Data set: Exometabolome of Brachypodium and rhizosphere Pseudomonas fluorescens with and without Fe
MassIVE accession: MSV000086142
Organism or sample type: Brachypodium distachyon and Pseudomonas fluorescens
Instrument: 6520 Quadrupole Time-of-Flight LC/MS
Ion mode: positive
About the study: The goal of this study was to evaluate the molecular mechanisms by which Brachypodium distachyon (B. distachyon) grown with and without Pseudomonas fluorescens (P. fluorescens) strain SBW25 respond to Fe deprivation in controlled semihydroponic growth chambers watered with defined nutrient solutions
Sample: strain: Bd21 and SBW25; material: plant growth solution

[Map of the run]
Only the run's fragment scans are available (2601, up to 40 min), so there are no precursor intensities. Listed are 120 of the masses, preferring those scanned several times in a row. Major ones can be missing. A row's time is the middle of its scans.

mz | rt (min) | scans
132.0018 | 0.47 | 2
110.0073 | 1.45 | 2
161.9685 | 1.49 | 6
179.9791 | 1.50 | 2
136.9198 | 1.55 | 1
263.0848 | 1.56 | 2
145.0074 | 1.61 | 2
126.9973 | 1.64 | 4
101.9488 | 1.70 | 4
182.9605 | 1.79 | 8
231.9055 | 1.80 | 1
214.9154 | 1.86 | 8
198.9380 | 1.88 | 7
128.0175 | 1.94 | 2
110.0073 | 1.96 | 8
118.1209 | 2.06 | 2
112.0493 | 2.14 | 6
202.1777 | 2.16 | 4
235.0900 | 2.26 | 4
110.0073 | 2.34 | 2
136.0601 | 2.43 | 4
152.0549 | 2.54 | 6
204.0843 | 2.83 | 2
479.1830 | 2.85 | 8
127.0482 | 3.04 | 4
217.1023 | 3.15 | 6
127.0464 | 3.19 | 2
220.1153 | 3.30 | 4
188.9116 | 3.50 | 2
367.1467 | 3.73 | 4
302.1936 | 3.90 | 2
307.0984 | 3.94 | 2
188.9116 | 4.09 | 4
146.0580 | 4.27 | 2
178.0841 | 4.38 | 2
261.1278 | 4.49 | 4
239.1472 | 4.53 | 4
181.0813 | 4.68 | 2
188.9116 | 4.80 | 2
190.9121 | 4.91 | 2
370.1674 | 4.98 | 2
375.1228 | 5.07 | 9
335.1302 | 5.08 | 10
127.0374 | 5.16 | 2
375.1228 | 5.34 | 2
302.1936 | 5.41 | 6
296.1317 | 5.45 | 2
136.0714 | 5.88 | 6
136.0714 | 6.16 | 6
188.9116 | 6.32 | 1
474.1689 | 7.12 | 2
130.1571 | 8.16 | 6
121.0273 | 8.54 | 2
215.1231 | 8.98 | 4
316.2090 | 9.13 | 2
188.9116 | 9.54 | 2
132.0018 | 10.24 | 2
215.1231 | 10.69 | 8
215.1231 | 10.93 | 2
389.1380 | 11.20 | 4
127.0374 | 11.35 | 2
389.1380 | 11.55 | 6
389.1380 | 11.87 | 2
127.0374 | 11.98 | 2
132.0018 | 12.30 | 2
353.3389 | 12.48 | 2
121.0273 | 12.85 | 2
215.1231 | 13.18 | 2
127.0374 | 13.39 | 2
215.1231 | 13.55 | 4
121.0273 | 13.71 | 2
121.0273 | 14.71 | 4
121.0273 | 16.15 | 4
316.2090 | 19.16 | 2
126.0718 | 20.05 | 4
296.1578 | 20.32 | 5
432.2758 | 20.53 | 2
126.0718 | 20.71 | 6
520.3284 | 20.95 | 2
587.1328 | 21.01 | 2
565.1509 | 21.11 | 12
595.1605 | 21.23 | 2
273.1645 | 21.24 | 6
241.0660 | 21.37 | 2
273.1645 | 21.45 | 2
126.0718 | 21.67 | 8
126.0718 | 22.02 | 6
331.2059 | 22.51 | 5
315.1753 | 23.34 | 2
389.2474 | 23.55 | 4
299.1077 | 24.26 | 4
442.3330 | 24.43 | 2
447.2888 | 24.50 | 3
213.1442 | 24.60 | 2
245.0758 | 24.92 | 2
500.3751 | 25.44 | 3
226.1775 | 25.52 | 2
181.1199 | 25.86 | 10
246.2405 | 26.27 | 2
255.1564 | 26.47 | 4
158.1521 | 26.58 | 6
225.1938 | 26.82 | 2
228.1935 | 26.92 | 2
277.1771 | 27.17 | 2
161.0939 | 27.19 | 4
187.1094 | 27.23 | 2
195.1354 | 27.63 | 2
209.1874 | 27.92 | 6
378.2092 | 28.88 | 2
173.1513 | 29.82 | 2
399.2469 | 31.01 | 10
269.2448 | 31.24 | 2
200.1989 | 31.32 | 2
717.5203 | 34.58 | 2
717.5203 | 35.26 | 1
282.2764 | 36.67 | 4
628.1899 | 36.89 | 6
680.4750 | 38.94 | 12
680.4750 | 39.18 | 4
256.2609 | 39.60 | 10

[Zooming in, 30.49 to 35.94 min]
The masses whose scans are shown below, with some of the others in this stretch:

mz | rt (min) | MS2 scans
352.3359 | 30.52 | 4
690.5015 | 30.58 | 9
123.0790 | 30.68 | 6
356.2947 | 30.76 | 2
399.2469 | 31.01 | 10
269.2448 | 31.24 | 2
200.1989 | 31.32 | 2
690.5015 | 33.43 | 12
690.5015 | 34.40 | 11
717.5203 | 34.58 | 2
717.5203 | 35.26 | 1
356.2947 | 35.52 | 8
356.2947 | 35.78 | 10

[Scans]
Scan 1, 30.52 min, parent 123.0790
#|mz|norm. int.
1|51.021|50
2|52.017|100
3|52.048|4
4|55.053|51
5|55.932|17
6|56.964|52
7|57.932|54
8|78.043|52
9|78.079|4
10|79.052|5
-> Tentative composition C8H11O+. This scan alone may not settle the call. Much of the strong signal is not assigned to this ion.

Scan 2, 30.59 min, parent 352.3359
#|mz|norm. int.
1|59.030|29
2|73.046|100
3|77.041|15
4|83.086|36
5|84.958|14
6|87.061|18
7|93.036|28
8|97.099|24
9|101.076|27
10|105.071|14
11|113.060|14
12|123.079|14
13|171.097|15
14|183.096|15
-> Low-mass fragments fit 97.099 C7H13+, 83.086 C6H11+. No confident formula. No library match.

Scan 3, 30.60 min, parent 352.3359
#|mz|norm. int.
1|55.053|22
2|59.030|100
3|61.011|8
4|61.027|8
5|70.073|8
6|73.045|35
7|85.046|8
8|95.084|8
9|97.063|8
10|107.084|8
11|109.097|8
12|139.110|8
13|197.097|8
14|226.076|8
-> Low-mass fragments fit 95.084 C7H11+, 61.027 C2H5O2+, 55.053 C4H7+. No confident formula. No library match.

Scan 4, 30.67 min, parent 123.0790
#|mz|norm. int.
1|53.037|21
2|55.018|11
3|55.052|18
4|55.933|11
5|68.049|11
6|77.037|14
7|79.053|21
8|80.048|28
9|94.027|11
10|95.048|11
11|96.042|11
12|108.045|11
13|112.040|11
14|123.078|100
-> Tentative composition C8H11O+.

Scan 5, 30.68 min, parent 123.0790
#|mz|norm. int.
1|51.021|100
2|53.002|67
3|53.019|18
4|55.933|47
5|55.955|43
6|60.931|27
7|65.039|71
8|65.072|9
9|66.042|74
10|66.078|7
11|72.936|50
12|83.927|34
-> C8H11O+; most likely C8H10O as [M+H]+. No structure assigned. Much of the strong signal is not assigned to this ion.

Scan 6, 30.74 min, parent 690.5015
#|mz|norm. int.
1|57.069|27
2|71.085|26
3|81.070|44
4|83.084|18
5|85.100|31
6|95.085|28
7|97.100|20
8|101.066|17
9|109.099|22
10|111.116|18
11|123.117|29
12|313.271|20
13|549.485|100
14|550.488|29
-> C37H73NO8P+; most likely C37H72NO8P as [M+H]+. No structure assigned. Estimated probability 0.98. Likely class: Glycerophospholipids.
Peak formulas, by exact mass: 57.069 C4H9+; 71.085 C5H11+; 81.070 C6H9+; 83.084 C6H11+; 85.100 C6H13+; 95.085 C7H11+; 97.100 C7H13+; 109.099 C8H13+; 111.116 C8H15+; 123.117 C9H15+; 313.271 C19H37O3+; 549.485 C35H65O4+

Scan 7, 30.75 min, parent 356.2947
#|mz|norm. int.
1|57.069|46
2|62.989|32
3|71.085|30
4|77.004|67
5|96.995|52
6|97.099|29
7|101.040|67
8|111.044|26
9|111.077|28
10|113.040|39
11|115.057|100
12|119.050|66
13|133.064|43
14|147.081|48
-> Low-mass fragments fit 111.044 C6H7O2+, 97.099 C7H13+, 71.085 C5H11+, 57.069 C4H9+. No confident formula. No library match.

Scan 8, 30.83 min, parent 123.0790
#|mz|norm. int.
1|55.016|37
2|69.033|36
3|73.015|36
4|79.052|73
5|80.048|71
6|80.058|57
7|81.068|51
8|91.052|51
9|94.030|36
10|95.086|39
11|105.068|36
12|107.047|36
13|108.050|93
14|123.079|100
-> Tentative composition C8H11O+. Much of the strong signal is not assigned to this ion.

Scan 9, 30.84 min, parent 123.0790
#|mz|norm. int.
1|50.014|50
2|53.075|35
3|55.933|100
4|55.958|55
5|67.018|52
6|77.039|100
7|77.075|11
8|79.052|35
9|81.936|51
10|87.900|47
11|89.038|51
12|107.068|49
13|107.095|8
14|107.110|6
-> Tentative composition C8H11O+. Much of the strong signal is not assigned to this ion.

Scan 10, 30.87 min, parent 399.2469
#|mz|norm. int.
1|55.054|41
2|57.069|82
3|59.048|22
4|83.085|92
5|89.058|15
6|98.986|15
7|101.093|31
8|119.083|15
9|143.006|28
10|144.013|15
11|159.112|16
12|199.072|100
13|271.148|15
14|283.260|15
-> Tentatively Tri(butoxyethyl)phosphate, CCCCOCCOP(=O)(OCCOCCCC)OCCOCCCC (C18H39O7P, [M+H]+). This scan alone may not settle the call. Estimated probability 0.58.
Peak formulas, by exact mass: 55.054 C4H7+; 57.069 C4H9+; 59.048 C3H7O+; 83.085 C6H11+; 89.058 C4H9O2+
Structure candidates for C18H39O7P [M+H]+, most likely first: Tri(butoxyethyl)phosphate, CCCCOCCOP(=O)(OCCOCCCC)OCCOCCCC: 0.58; something else: 0.42

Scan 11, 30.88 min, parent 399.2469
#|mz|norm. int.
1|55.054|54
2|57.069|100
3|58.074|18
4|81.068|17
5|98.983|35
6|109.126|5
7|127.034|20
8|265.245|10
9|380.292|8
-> Tentatively Tri(butoxyethyl)phosphate, CCCCOCCOP(=O)(OCCOCCCC)OCCOCCCC (C18H39O7P, [M+H]+). This scan alone may not settle the call. Estimated probability 0.58.
Peak formulas, by exact mass: 55.054 C4H7+; 57.069 C4H9+; 98.983 H4O4P+
Structure candidates for C18H39O7P [M+H]+, most likely first: Tri(butoxyethyl)phosphate, CCCCOCCOP(=O)(OCCOCCCC)OCCOCCCC: 0.58; tris[2-(2-methylpropoxy)ethyl] phosphate, CC(C)COCCOP(=O)(OCCOCC(C)C)OCCOCC(C)C: 0.07; tris[2-[(2-methylpropan-2-yl)oxy]ethyl] phosphate, CC(C)(C)OCCOP(=O)(OCCOC(C)(C)C)OCCOC(C)(C)C: 0.03; tris(4-ethoxybutyl) phosphate, CCOCCCCOP(=O)(OCCCCOCC)OCCCCOCC: 0.03; something else: 0.29

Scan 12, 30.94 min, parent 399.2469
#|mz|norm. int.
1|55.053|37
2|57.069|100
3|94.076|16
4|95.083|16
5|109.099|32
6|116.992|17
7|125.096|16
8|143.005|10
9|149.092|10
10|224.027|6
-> Likely Tri(butoxyethyl)phosphate, CCCCOCCOP(=O)(OCCOCCCC)OCCOCCCC (C18H39O7P, [M+H]+). Estimated probability 0.87.
Peak formulas, by exact mass: 55.053 C4H7+; 57.069 C4H9+ (*CCCC); 125.096 C8H13O+
Structure candidates for C18H39O7P [M+H]+, most likely first: Tri(butoxyethyl)phosphate, CCCCOCCOP(=O)(OCCOCCCC)OCCOCCCC: 0.87; something else: 0.13

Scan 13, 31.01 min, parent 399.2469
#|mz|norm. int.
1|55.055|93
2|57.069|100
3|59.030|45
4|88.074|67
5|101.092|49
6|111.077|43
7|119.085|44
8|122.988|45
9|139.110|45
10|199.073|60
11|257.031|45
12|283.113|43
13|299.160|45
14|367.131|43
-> Tentatively Tri(butoxyethyl)phosphate, CCCCOCCOP(=O)(OCCOCCCC)OCCOCCCC (C18H39O7P, [M+H]+). Much of the strong signal is not assigned to this ion.

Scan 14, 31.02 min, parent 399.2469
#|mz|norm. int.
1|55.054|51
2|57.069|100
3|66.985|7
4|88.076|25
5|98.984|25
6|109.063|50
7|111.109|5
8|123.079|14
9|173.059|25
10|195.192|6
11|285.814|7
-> Tentatively Tri(butoxyethyl)phosphate, CCCCOCCOP(=O)(OCCOCCCC)OCCOCCCC (C18H39O7P, [M+H]+). Estimated probability 0.54.
Peak formulas, by exact mass: 55.054 C4H7+; 57.069 C4H9+; 98.984 H4O4P+; 109.063 C7H9O+; 123.079 C8H11O+
Structure candidates for C18H39O7P [M+H]+, most likely first: Tri(butoxyethyl)phosphate, CCCCOCCOP(=O)(OCCOCCCC)OCCOCCCC: 0.54; tris[2-[(2-methylpropan-2-yl)oxy]ethyl] phosphate, CC(C)(C)OCCOP(=O)(OCCOC(C)(C)C)OCCOC(C)(C)C: 0.08; tris[2-(2-methylpropoxy)ethyl] phosphate, CC(C)COCCOP(=O)(OCCOCC(C)C)OCCOCC(C)C: 0.06; something else: 0.32

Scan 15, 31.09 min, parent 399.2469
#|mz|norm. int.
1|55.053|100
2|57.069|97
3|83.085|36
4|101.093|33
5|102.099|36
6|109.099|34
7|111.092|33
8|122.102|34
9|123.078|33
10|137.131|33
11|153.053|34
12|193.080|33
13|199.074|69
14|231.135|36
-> Tentatively Tri(butoxyethyl)phosphate, CCCCOCCOP(=O)(OCCOCCCC)OCCOCCCC (C18H39O7P, [M+H]+).

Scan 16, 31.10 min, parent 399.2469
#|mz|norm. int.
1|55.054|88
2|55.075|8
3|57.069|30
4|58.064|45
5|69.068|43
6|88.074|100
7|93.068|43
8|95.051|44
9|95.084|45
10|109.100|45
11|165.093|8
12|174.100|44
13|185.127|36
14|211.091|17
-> Ion formula C18H40O7P+; adduct and structure open. This scan alone may not settle the call.

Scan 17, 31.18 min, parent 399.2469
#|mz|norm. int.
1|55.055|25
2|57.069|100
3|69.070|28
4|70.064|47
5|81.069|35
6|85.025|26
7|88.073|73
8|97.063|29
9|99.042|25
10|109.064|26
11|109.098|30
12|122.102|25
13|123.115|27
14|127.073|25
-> Low-mass fragments fit 123.115 C9H15+, 81.069 C6H9+, 70.064 C4H8N+, 57.069 C4H9+, 55.055 C4H7+. Possible markers: 70.064 (proline immonium). No confident formula. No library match.

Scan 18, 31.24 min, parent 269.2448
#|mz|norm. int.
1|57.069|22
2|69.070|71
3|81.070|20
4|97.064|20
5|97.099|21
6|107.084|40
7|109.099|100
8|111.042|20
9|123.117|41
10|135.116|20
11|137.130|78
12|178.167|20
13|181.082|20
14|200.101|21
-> Tentative composition C17H33O2+.

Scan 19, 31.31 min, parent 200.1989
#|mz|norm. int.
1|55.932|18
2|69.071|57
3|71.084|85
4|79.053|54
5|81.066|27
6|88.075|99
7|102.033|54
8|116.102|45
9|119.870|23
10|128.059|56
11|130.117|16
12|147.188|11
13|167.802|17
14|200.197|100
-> Low-mass fragments fit 88.075 C4H10NO+, 71.084 C5H11+. No confident formula. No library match.

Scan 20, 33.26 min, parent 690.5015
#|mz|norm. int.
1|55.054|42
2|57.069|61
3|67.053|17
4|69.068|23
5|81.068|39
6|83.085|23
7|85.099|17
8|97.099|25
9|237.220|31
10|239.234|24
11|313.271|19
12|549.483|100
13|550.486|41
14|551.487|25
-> PE 32:1, C37H72NO8P, [M+H]+; phosphatidylethanolamine by its class-specific fragments. Only the total of carbons and double bonds is known.
Peak formulas, by exact mass: 55.054 C4H7+; 57.069 C4H9+; 67.053 C5H7+; 69.068 C5H9+; 81.068 C6H9+; 83.085 C6H11+; 97.099 C7H13+; 237.220 C16H29O+; 239.234 C16H31O+; 313.271 C19H37O3+; 549.483 C35H65O4+

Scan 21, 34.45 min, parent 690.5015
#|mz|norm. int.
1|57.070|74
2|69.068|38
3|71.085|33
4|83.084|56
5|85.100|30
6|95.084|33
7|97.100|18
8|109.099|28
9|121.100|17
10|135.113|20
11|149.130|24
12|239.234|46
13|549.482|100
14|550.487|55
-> Level 3: PE 32:1 | C37H72NO8P | [M+H]+.
Peak formulas, by exact mass: 57.070 C4H9+; 69.068 C5H9+; 71.085 C5H11+; 83.084 C6H11+; 85.100 C6H13+; 95.084 C7H11+; 97.100 C7H13+; 109.099 C8H13+; 121.100 C9H13+; 149.130 C11H17+; 239.234 C16H31O+; 549.482 C35H65O4+

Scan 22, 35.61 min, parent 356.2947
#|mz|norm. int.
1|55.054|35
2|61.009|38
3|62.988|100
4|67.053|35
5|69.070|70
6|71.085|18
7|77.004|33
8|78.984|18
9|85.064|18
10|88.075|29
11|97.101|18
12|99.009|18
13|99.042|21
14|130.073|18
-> Low-mass fragments fit 97.101 C7H13+, 88.075 C4H10NO+, 71.085 C5H11+, 67.053 C5H7+, 55.054 C4H7+. No confident formula. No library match.

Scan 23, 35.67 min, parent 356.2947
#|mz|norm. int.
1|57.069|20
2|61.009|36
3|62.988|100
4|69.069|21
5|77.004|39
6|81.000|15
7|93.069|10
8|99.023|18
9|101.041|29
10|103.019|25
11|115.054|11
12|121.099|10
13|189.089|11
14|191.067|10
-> Low-mass fragments fit 115.054 C9H7+, 93.069 C7H9+, 69.069 C5H9+, 57.069 C4H9+. No confident formula. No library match.

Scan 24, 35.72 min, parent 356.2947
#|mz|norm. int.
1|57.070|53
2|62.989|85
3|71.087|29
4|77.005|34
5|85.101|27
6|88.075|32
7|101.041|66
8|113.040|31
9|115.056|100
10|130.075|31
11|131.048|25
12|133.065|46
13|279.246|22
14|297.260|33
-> Candidate ion formulas, none certain: C21H42NOS+, score 0.66. The first would be C21H41NOS as [M+H]+. If C21H42NOS+: fragments: 297.260 C19H37S+, 115.056 C6H11S+, 113.040 C6H9S+, 101.041 C5H9S+, 88.075 C4H10NO+, 85.101 C6H13+, 77.005 C2H5OS+, 62.989 CH3OS+, 57.070 C4H9+. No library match.

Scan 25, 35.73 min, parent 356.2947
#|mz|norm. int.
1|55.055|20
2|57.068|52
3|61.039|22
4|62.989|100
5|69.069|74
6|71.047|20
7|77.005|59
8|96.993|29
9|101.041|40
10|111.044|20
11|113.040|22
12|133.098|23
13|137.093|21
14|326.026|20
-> Low-mass fragments fit 69.069 C5H9+. Candidate ion formulas, none certain: C21H42NOS+, score 0.12. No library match.

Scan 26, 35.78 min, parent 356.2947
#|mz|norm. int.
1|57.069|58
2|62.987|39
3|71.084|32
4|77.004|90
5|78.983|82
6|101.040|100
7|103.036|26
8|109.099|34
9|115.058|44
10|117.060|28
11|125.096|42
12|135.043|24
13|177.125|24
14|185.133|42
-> Low-mass fragments fit 125.096 C8H13O+, 57.069 C4H9+. No confident formula. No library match.

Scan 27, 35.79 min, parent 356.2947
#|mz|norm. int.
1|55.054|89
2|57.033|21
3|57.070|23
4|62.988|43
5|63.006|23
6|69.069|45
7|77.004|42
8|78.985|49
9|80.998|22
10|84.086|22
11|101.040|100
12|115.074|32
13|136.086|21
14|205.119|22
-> Low-mass fragments fit 69.069 C5H9+, 57.070 C4H9+, 57.033 C3H5O+, 55.054 C4H7+. No confident formula. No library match.

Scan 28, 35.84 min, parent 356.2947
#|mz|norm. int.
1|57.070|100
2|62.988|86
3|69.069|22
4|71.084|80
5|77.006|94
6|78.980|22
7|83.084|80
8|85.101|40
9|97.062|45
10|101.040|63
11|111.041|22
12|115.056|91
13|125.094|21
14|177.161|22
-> Low-mass fragments fit 85.101 C6H13+, 83.084 C6H11+, 71.084 C5H11+, 69.069 C5H9+, 57.070 C4H9+. Candidate ion formulas, none certain: C21H42NOS+, score 0.17. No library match.

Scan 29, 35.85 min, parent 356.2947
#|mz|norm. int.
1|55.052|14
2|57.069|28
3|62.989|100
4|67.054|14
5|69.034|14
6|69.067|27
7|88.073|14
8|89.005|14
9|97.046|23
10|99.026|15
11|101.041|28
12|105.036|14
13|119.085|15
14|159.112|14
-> Low-mass fragments fit 119.085 C9H11+, 69.034 C4H5O+, 67.054 C5H7+, 57.069 C4H9+. Candidate ion formulas, none certain: C21H42NOS+, score 0.35. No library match.

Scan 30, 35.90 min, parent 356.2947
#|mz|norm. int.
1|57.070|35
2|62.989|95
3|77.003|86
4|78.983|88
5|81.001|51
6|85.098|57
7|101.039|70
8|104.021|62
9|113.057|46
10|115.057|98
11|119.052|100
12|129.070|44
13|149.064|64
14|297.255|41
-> Low-mass fragments fit 129.070 C10H9+, 57.070 C4H9+. Candidate ion formulas, none certain: C21H42NOS+, score 0.28. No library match.

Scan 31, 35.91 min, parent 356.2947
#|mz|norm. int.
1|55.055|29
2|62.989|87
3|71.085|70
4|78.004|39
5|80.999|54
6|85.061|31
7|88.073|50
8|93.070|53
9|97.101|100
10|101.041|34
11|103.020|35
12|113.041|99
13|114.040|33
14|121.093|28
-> Low-mass fragments fit 97.101 C7H13+, 71.085 C5H11+, 55.055 C4H7+. Candidate ion formulas, none certain: C21H42NOS+, score 0.37. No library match.

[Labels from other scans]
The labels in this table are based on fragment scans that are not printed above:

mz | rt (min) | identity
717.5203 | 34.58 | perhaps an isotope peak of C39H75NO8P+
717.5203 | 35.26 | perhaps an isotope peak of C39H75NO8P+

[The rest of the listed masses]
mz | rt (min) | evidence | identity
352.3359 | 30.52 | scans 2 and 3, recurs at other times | no label (perhaps background, or a peak's tail)
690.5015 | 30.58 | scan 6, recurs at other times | probably C37H72NO8P [M+H]+ (perhaps background, or a peak's tail)
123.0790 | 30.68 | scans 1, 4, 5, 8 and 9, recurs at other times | probably C8H10O [M+H]+ (the spectrum may be mixed) (perhaps background, or a peak's tail)
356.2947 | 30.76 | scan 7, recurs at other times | no label (perhaps background, or a peak's tail)
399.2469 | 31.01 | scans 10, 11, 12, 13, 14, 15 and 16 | likely Tri(butoxyethyl)phosphate, C18H39O7P [M+H]+, usually a lab contaminant
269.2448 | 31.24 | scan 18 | tentatively C17H33O2+
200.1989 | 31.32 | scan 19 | no label
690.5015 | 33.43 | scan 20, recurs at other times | PE 32:1, C37H72NO8P [M+H]+ (perhaps background, or a peak's tail)
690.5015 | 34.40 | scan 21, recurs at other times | PE 32:1, C37H72NO8P [M+H]+ (perhaps background, or a peak's tail)
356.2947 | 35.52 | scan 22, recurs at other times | no label (perhaps background, or a peak's tail)
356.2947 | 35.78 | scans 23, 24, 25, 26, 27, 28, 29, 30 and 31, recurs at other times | no label (perhaps background, or a peak's tail)